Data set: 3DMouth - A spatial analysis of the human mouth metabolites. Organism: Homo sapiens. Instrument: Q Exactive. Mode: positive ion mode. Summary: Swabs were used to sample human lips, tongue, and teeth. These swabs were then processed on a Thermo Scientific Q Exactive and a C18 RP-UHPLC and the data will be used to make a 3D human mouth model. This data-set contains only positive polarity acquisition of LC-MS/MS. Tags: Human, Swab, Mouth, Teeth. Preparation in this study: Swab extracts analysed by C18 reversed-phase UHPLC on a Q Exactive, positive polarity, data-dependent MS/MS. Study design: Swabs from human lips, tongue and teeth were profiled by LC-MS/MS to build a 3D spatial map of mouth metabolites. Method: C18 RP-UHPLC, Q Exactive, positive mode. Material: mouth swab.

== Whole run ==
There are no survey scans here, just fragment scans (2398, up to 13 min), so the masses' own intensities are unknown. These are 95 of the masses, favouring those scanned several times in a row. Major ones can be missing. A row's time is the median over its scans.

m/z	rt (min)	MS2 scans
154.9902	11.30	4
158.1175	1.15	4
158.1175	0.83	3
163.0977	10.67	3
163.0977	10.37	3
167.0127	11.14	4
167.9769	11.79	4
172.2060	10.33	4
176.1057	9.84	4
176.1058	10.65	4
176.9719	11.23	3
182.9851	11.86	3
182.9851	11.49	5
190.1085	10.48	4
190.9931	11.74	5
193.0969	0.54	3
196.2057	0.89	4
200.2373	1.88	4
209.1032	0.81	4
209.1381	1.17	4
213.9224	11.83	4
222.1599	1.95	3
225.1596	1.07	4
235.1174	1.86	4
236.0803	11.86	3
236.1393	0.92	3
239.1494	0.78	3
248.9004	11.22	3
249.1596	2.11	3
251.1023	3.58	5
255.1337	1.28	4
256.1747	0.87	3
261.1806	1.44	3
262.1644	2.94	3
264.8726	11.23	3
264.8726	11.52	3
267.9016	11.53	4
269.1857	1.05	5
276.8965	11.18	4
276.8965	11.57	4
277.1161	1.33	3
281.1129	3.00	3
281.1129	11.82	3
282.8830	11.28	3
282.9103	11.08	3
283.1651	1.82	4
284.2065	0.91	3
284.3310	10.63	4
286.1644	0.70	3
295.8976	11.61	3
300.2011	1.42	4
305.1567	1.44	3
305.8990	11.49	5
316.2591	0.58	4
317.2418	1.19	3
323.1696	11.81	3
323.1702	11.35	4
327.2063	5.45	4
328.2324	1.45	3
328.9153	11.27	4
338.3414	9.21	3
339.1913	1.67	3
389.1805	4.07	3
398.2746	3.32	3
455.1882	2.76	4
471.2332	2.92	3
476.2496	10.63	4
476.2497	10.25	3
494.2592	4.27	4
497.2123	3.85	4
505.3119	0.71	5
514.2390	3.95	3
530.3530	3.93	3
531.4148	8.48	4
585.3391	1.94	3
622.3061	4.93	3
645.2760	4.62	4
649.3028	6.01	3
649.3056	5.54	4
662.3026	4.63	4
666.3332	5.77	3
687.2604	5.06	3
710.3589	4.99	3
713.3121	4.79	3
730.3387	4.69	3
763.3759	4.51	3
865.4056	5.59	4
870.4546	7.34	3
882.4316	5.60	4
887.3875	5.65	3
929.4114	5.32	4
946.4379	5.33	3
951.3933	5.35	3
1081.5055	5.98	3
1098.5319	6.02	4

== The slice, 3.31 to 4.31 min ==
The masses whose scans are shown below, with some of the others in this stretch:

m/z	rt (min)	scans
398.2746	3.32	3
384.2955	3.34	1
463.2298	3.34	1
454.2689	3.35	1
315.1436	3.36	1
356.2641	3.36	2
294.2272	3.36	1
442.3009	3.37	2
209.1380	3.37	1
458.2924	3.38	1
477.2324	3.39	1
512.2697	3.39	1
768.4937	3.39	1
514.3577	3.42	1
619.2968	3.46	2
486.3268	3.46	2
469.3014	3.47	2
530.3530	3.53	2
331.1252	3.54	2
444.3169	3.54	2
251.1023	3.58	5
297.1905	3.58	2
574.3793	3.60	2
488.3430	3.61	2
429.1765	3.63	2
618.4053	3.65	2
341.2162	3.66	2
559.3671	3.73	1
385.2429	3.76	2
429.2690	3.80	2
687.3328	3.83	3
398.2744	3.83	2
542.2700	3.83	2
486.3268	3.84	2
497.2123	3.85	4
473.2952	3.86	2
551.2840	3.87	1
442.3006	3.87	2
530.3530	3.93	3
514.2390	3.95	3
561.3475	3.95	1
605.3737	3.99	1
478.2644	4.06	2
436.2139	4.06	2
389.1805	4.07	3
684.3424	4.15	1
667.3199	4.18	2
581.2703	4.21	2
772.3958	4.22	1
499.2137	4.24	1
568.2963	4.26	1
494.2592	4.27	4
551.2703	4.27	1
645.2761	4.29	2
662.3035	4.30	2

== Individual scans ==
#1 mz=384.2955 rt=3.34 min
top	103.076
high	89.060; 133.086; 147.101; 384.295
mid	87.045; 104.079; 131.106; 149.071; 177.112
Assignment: C18H42NO7+; most likely C18H38O7 as [M+NH4]+. No structure assigned. Likely class: Organooxygen compounds.
Candidates for C18H38O7 [M+NH4]+, with the chance of each: CCCCCOCCOCCOCCOCCOCCOCCOC (18%); CCC(C)COCCOCCOCCOCCOCCOCCOC (14%); CC(C)OCCOCCOCCOCCOCCOCCOC(C)C (6%); COCCOCCOCCOCCOCCOCCOCCC(C)C (5%); not listed (57%)
Assigned peaks: m/z 384.295 precursor; m/z 177.112 C8H17O4+; m/z 147.101 C7H15O3+; m/z 133.086 C6H13O3+; m/z 131.106 C7H15O2+; m/z 103.076 C5H11O2+; m/z 89.060 C4H9O2+; m/z 87.045 C4H7O2+

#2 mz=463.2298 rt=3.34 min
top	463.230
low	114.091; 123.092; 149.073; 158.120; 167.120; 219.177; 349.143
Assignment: Composition C20H40KO9+; not identified further. Another ion of the same compound would help confirm this.

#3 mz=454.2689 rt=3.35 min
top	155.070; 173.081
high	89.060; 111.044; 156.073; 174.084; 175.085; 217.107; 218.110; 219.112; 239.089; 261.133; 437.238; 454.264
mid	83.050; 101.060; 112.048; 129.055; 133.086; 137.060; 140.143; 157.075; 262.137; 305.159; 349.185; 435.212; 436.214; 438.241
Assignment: Tentative composition C20H40NO10+. Another ion of the same compound would help confirm this.
Assigned peaks: m/z 454.264 precursor; m/z 437.238 C20H37O10+ (NH3 lost); m/z 349.185 C16H29O8+ (C4H11NO2 lost); m/z 305.159 C14H25O7+ (C6H15NO3 lost); m/z 261.133 C12H21O6+ (C8H19NO4 lost); m/z 217.107 C10H17O5+; m/z 173.081 C8H13O4+; m/z 137.060 C8H9O2+; m/z 133.086 C6H13O3+; m/z 129.055 C6H9O3+; m/z 111.044 C6H7O2+; m/z 101.060 C5H9O2+; m/z 89.060 C4H9O2+; m/z 83.050 C5H7O+

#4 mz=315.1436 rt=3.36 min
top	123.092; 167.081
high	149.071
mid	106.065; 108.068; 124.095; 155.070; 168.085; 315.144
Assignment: Small ions: 106.065 C7H8N+. Ranked ion formulas (unconfirmed): C16H19N4O3+, score 0.18. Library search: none.

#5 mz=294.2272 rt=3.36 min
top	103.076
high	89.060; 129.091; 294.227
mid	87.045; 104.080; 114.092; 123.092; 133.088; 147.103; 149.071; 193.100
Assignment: Tentative composition C14H32NO5+.
Assigned peaks: m/z 294.227 precursor; m/z 147.103 C7H15O3+ (C7H17NO2 lost); m/z 133.088 C6H13O3+ (C8H19NO2 lost); m/z 129.091 C7H13O2+; m/z 114.092 C6H12NO+; m/z 103.076 C5H11O2+ (C9H21NO3 lost); m/z 89.060 C4H9O2+; m/z 87.045 C4H7O2+

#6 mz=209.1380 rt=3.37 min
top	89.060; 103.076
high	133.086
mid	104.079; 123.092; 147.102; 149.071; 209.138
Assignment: [M+H]+ of C9H20O5; a weak lead is COCCOCCOCCOCCO or something close to it.
Candidates for C9H20O5 [M+H]+, with the chance of each: COCCOCCOCCOCCO (49%); not listed (51%)
Assigned peaks: m/z 209.138 precursor; m/z 147.102 C7H15O3+ (C2H6O2 lost); m/z 133.086 C6H13O3+ (C3H8O2 lost); m/z 103.076 C5H11O2+ (C4H10O3 lost); m/z 89.060 C4H9O2+ (C5H12O3 lost)

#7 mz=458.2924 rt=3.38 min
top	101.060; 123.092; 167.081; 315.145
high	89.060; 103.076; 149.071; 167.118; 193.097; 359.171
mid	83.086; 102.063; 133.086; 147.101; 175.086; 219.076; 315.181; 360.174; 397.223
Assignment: Tentative composition C20H44NO10+. This scan alone may not settle the call. Some main peaks are unassigned, so the spectrum may be mixed.

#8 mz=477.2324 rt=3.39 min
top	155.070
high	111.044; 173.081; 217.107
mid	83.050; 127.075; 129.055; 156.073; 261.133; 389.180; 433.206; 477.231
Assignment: C22H37O11+; most likely C22H36O11 as [M+H]+. No structure assigned.
Candidates for C22H36O11 [M+H]+, with the chance of each: O=C1CCCCC(=O)OCCOCCOC(=O)CCCCC(=O)OCCOCCOCCO1 (in silico) (20%); not listed (80%)
Assigned peaks: m/z 477.231 precursor; m/z 433.206 C20H33O10+ (C2H4O lost); m/z 389.180 C18H29O9+ (C4H8O2 lost); m/z 261.133 C12H21O6+; m/z 217.107 C10H17O5+; m/z 173.081 C8H13O4+; m/z 129.055 C6H9O3+; m/z 127.075 C7H11O2+; m/z 111.044 C6H7O2+; m/z 83.050 C5H7O+

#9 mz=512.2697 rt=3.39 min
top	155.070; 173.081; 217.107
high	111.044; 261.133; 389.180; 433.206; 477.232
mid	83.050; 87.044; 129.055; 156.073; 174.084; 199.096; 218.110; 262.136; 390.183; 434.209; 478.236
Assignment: Tentative composition C22H42NO12+.
Candidates for C22H38O12 [M+NH4]+, with the chance of each: O=C(CCCCC(=O)OCCOC(=O)CCCCC(=O)OCCOCCO)OCCOCCO (in silico) (15%); not listed (85%)
Assigned peaks: m/z 477.232 C22H37O11+ (H2O + NH3 lost); m/z 433.206 C20H33O10+; m/z 261.133 C12H21O6+; m/z 217.107 C10H17O5+; m/z 199.096 C10H15O4+; m/z 173.081 C8H13O4+; m/z 129.055 C6H9O3+; m/z 111.044 C6H7O2+; m/z 87.044 C4H7O2+; m/z 83.050 C5H7O+

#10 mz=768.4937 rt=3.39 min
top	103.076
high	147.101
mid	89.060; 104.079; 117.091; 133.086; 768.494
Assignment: Tentatively COCCOCCOCCOCCOCCOCCOCCOCCOCCOCCOCCOCCOCCOCCOCCOCCOC (C34H70O17, [M+NH4]+). Likely class: Organooxygen compounds.
Candidates for C34H70O17 [M+NH4]+, with the chance of each: COCCOCCOCCOCCOCCOCCOCCOCCOCCOCCOCCOCCOCCOCCOCCOCCOC (64%); not listed (36%)
Assigned peaks: m/z 768.494 precursor; m/z 147.101 C7H15O3+; m/z 133.086 C6H13O3+; m/z 117.091 C6H13O2+; m/z 103.076 C5H11O2+; m/z 89.060 C4H9O2+

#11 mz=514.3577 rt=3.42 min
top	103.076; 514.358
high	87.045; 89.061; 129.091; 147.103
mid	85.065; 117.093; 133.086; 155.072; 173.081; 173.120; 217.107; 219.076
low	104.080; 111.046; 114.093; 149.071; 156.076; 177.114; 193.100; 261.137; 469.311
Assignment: Small ions: 117.093 C6H13O2+, 111.046 C6H7O2+, 89.061 C4H9O2+, 87.045 C4H7O2+. Formula: undetermined. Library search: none.

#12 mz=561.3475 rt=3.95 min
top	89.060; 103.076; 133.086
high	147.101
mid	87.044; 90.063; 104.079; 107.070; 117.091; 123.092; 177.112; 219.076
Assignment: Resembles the [M+H]+ spectrum of HO-PEG13-OH (OCCOCCOCCOCCOCCOCCOCCOCCOCCOCCOCCOCCOCCO, m/z 591.3586); the precursor differs by -CH2O. Likely C25H52O13, observed as [M+H]+. Treat the relationship as a lead only.
Assigned peaks: m/z 177.112 C8H17O4+; m/z 147.101 C7H15O3+; m/z 133.086 C6H13O3+; m/z 117.091 C6H13O2+; m/z 103.076 C5H11O2+; m/z 89.060 C4H9O2+; m/z 87.044 C4H7O2+

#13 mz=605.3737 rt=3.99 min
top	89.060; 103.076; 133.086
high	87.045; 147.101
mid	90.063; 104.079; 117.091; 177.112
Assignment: Composition C27H57O14+; not identified further. Likely class: Organooxygen compounds.
Assigned peaks: m/z 177.112 C8H17O4+; m/z 147.101 C7H15O3+; m/z 133.086 C6H13O3+; m/z 117.091 C6H13O2+; m/z 103.076 C5H11O2+; m/z 89.060 C4H9O2+; m/z 87.045 C4H7O2+

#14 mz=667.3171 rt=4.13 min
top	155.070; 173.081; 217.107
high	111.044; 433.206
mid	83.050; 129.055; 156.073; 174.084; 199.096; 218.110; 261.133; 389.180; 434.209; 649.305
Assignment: C30H51O16+; most likely C30H50O16 as [M+H]+. No structure assigned. Likely class: Carboxylic acids and derivatives.
Assigned peaks: m/z 649.305 C30H49O15+ (H2O lost); m/z 433.206 C20H33O10+; m/z 389.180 C18H29O9+; m/z 261.133 C12H21O6+; m/z 217.107 C10H17O5+; m/z 199.096 C10H15O4+; m/z 173.081 C8H13O4+; m/z 129.055 C6H9O3+; m/z 111.044 C6H7O2+; m/z 83.050 C5H7O+

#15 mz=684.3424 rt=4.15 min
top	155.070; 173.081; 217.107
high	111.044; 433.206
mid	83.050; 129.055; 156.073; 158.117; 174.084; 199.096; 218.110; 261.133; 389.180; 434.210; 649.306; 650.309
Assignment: Comes out with scan 14, and the two masses fit one molecule, C30H50O16, as [M+H]+ there and [M+NH4]+ here. The ion is then C30H54NO16+.
Assigned peaks: m/z 649.306 C30H49O15+ (H2O + NH3 lost); m/z 433.206 C20H33O10+; m/z 389.180 C18H29O9+; m/z 261.133 C12H21O6+; m/z 217.107 C10H17O5+; m/z 199.096 C10H15O4+; m/z 173.081 C8H13O4+; m/z 158.117 C8H16NO2+; m/z 129.055 C6H9O3+; m/z 111.044 C6H7O2+; m/z 83.050 C5H7O+

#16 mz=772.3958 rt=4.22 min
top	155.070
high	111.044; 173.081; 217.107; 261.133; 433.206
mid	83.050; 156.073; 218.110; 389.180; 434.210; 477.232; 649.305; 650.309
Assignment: C34H62NO18+; most likely C34H58O18 as [M+NH4]+. No structure assigned.
Assigned peaks: m/z 477.232 C22H37O11+; m/z 433.206 C20H33O10+; m/z 389.180 C18H29O9+; m/z 261.133 C12H21O6+; m/z 217.107 C10H17O5+; m/z 173.081 C8H13O4+; m/z 111.044 C6H7O2+; m/z 83.050 C5H7O+

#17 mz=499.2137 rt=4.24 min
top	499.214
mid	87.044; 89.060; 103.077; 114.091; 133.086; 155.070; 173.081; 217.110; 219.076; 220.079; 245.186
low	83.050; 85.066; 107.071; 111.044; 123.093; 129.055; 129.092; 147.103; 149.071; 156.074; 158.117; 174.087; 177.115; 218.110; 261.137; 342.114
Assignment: C22H36NaO11+; most likely C22H36O11 as [M+Na]+. No structure assigned. Likely class: Carboxylic acids and derivatives. Another ion of the same compound would help confirm this.
Assigned peaks: m/z 499.214 precursor; m/z 173.081 C8H13O4+; m/z 147.103 C7H15O3+; m/z 133.086 C6H13O3+; m/z 129.092 C7H13O2+; m/z 129.055 C6H9O3+; m/z 111.044 C6H7O2+; m/z 107.071 C4H11O3+; m/z 103.077 C5H11O2+; m/z 89.060 C4H9O2+; m/z 87.044 C4H7O2+; m/z 85.066 C5H9O+; m/z 83.050 C5H7O+

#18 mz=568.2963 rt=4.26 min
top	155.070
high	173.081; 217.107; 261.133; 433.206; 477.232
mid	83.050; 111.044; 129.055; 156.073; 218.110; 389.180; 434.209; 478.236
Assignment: C25H46NO13+; most likely C25H42O13 as [M+NH4]+. No structure assigned.
Assigned peaks: m/z 477.232 C22H37O11+ (C3H9NO2 lost); m/z 433.206 C20H33O10+ (C5H13NO3 lost); m/z 389.180 C18H29O9+ (C7H17NO4 lost); m/z 261.133 C12H21O6+; m/z 217.107 C10H17O5+; m/z 173.081 C8H13O4+; m/z 129.055 C6H9O3+; m/z 111.044 C6H7O2+; m/z 83.050 C5H7O+

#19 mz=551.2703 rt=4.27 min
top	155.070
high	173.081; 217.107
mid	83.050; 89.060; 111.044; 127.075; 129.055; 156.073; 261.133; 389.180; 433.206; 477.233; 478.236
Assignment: Appears at about the same time as scan 18, and together they fit one molecule, C25H42O13, as [M+NH4]+ there and [M+H]+ here. That would make the ion C25H43O13+.
Assigned peaks: m/z 477.233 C22H37O11+ (C3H6O2 lost); m/z 433.206 C20H33O10+ (C5H10O3 lost); m/z 389.180 C18H29O9+ (C7H14O4 lost); m/z 261.133 C12H21O6+; m/z 217.107 C10H17O5+; m/z 173.081 C8H13O4+; m/z 129.055 C6H9O3+; m/z 127.075 C7H11O2+; m/z 111.044 C6H7O2+; m/z 89.060 C4H9O2+; m/z 83.050 C5H7O+

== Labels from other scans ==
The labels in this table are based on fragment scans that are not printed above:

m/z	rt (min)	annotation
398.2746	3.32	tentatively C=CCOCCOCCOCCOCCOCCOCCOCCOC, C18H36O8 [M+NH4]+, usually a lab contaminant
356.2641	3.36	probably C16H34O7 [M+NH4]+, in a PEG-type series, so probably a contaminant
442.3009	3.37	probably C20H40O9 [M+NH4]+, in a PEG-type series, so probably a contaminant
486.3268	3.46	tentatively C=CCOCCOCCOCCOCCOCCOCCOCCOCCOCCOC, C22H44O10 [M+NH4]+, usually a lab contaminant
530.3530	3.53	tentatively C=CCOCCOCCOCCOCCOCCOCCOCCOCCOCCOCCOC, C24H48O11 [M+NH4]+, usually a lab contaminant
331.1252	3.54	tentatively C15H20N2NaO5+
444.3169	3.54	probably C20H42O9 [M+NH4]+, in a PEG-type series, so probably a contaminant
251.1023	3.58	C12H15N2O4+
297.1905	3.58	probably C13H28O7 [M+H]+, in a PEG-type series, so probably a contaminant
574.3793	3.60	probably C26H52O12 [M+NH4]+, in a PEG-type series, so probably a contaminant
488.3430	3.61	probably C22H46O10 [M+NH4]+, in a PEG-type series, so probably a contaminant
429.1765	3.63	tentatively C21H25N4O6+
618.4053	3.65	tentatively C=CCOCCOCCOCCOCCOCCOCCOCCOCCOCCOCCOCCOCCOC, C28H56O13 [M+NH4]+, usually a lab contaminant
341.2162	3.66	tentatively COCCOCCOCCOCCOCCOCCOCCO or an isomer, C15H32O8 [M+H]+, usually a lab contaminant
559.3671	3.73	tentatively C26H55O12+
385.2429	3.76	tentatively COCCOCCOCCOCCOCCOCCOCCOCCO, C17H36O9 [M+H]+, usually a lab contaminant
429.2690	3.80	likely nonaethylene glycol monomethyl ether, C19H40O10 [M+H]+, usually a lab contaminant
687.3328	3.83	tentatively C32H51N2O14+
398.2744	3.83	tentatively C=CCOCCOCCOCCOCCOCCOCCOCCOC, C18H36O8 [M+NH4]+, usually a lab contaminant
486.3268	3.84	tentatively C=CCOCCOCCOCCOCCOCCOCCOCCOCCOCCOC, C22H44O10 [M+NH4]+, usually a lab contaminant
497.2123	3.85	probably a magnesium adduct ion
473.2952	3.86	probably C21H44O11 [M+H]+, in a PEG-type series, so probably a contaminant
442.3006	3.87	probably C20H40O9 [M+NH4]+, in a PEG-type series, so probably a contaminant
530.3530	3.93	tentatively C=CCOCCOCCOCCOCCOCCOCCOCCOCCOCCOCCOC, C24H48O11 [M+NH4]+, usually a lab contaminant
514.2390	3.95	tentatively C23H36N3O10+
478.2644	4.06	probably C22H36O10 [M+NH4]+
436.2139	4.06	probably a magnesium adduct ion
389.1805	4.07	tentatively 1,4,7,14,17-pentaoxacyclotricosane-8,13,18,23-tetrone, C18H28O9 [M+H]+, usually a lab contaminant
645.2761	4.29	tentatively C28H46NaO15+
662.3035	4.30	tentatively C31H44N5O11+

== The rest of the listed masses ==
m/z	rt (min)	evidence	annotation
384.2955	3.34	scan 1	probably C18H38O7 [M+NH4]+
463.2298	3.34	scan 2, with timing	probably [M+K]+ of the molecule that gives 442.3009 (C20H40O9), in a PEG-type series, so probably a contaminant
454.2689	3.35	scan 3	tentatively C20H40NO10+
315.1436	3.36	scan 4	unknown
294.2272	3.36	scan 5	tentatively C14H32NO5+, in a PEG-type series, so probably a contaminant
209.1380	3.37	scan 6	tentatively COCCOCCOCCOCCO or an isomer, C9H20O5 [M+H]+, usually a lab contaminant
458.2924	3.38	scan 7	tentatively C20H44NO10+ (the spectrum may be mixed)
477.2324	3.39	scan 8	probably C22H36O11 [M+H]+
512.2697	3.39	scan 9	tentatively C22H42NO12+
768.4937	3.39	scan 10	tentatively COCCOCCOCCOCCOCCOCCOCCOCCOCCOCCOCCOCCOCCOCCOCCOCCOC, C34H70O17 [M+NH4]+, usually a lab contaminant
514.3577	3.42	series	probably an ethoxylated polymer, one of a series with steps of C2H4O
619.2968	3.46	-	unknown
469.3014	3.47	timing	probably [M+H]+ of the molecule that gives 486.3268 (tentatively C=CCOCCOCCOCCOCCOCCOCCOCCOCCOCCOC), usually a lab contaminant
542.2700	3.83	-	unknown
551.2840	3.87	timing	probably [M+K]+ of the molecule that gives 530.3530 (tentatively C=CCOCCOCCOCCOCCOCCOCCOCCOCCOCCOCCOC), usually a lab contaminant
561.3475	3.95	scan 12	probably C25H52O13 [M+H]+, in a PEG-type series, so probably a contaminant
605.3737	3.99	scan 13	C27H57O14+, in a PEG-type series, so probably a contaminant
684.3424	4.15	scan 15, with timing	probably [M+NH4]+ of the molecule that gives 667.3199 (C30H50O16)
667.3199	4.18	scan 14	probably C30H50O16 [M+H]+
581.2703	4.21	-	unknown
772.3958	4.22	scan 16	probably C34H58O18 [M+NH4]+
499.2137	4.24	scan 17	probably C22H36O11 [M+Na]+
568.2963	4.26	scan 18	probably C25H42O13 [M+NH4]+
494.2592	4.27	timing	probably [M+NH4]+ of the molecule that gives 499.2137 (C22H36O11)
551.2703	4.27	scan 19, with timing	probably [M+H]+ of the molecule that gives 568.2963 (C25H42O13)

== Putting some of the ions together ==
- At 3.37 min, 2 masses probably come from one molecule, C20H40O9, in a PEG-type series, so probably a contaminant: 442.3009 [M+NH4]+ and 463.2298 [M+K]+.
- At 3.46 min, 2 masses probably come from one molecule, tentatively C=CCOCCOCCOCCOCCOCCOCCOCCOCCOCCOC (C22H44O10), usually a lab contaminant: 486.3268 [M+NH4]+ and 469.3014 [M+H]+.
- At 3.93 min, 2 masses probably come from one molecule, tentatively C=CCOCCOCCOCCOCCOCCOCCOCCOCCOCCOCCOC (C24H48O11), usually a lab contaminant: 530.3530 [M+NH4]+ and 551.2840 [M+K]+.
- At 4.18 min, 2 masses probably come from one molecule, C30H50O16: 667.3199 [M+H]+ and 684.3424 [M+NH4]+.
- At 4.24 min, 2 masses probably come from one molecule, C22H36O11: 499.2137 [M+Na]+ and 494.2592 [M+NH4]+.
- At 4.26 min, 2 masses probably come from one molecule, C25H42O13: 568.2963 [M+NH4]+ and 551.2703 [M+H]+.